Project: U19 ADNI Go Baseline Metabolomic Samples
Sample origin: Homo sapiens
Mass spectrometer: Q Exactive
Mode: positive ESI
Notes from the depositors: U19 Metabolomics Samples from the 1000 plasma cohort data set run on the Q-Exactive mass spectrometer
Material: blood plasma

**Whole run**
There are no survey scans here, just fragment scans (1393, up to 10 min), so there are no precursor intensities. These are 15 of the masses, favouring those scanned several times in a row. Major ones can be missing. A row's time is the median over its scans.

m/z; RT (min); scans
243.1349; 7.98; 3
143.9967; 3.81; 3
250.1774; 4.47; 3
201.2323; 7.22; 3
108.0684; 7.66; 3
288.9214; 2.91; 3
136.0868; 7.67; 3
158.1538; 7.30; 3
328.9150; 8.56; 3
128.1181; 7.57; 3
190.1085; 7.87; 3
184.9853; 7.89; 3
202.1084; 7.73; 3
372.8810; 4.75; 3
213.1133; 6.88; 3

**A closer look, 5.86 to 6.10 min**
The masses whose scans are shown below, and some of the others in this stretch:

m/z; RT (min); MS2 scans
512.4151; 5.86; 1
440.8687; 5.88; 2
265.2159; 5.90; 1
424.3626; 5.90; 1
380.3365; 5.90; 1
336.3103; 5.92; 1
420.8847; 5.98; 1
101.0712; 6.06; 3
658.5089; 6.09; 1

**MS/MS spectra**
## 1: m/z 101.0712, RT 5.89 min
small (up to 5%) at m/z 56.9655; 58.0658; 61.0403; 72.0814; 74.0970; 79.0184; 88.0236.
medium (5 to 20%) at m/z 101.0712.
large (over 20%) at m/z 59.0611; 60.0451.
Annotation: Tentative composition C4H9N2O+. Confidence 0.88.
Annotated peaks: 101.0712 C4H9N2O+ precursor | 60.0451 C2H6NO+ | 59.0611 C2H7N2+

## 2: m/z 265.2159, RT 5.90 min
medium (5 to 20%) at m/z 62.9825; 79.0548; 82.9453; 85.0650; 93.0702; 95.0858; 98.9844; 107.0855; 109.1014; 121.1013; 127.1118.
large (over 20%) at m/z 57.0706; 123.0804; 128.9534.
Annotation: The ion is C17H29O2+. This scan alone may not settle the call. Much of the strong signal is not assigned to this ion.

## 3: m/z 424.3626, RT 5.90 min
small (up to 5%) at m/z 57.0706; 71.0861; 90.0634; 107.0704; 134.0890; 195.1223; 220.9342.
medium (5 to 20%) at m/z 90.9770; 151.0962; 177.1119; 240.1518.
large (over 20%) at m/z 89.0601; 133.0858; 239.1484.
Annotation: Likely Laureth-5, CCCCCCCCCCCCOCCOCCOCCOCCOCCO or a close isomer (C22H46O6, [M+NH4]+). Confidence 0.78.
Annotated peaks: 239.1484 C10H23O6+ | 195.1223 C8H19O5+ | 151.0962 C6H15O4+
Chance of each structure for C22H46O6 [M+NH4]+: 49% Laureth-5, CCCCCCCCCCCCOCCOCCOCCOCCOCCO | 17% CCCCCCCCCCC(C)OCCOCCOCCOCCOCCO | 9% CCCCCCCCCC(CC)OCCOCCOCCOCCOCCO | 4% CCCCCCCC(CCCC)OCCOCCOCCOCCOCCO | 21% something else

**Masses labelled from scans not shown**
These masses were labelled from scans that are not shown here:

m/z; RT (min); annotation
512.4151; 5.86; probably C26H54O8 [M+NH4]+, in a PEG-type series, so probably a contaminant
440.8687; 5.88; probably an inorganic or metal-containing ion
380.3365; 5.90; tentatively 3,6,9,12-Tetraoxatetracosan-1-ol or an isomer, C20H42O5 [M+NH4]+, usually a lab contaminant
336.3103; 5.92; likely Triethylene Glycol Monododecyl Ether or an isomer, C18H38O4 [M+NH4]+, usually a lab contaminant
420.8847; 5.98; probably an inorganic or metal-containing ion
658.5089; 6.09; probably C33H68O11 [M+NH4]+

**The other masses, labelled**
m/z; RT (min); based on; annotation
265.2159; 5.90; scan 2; probably C17H29O2+ (the spectrum may be mixed)
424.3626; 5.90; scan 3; likely Laureth-5 or an isomer, C22H46O6 [M+NH4]+, usually a lab contaminant
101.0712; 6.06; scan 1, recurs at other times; tentatively C4H9N2O+ (perhaps background, or a peak's tail)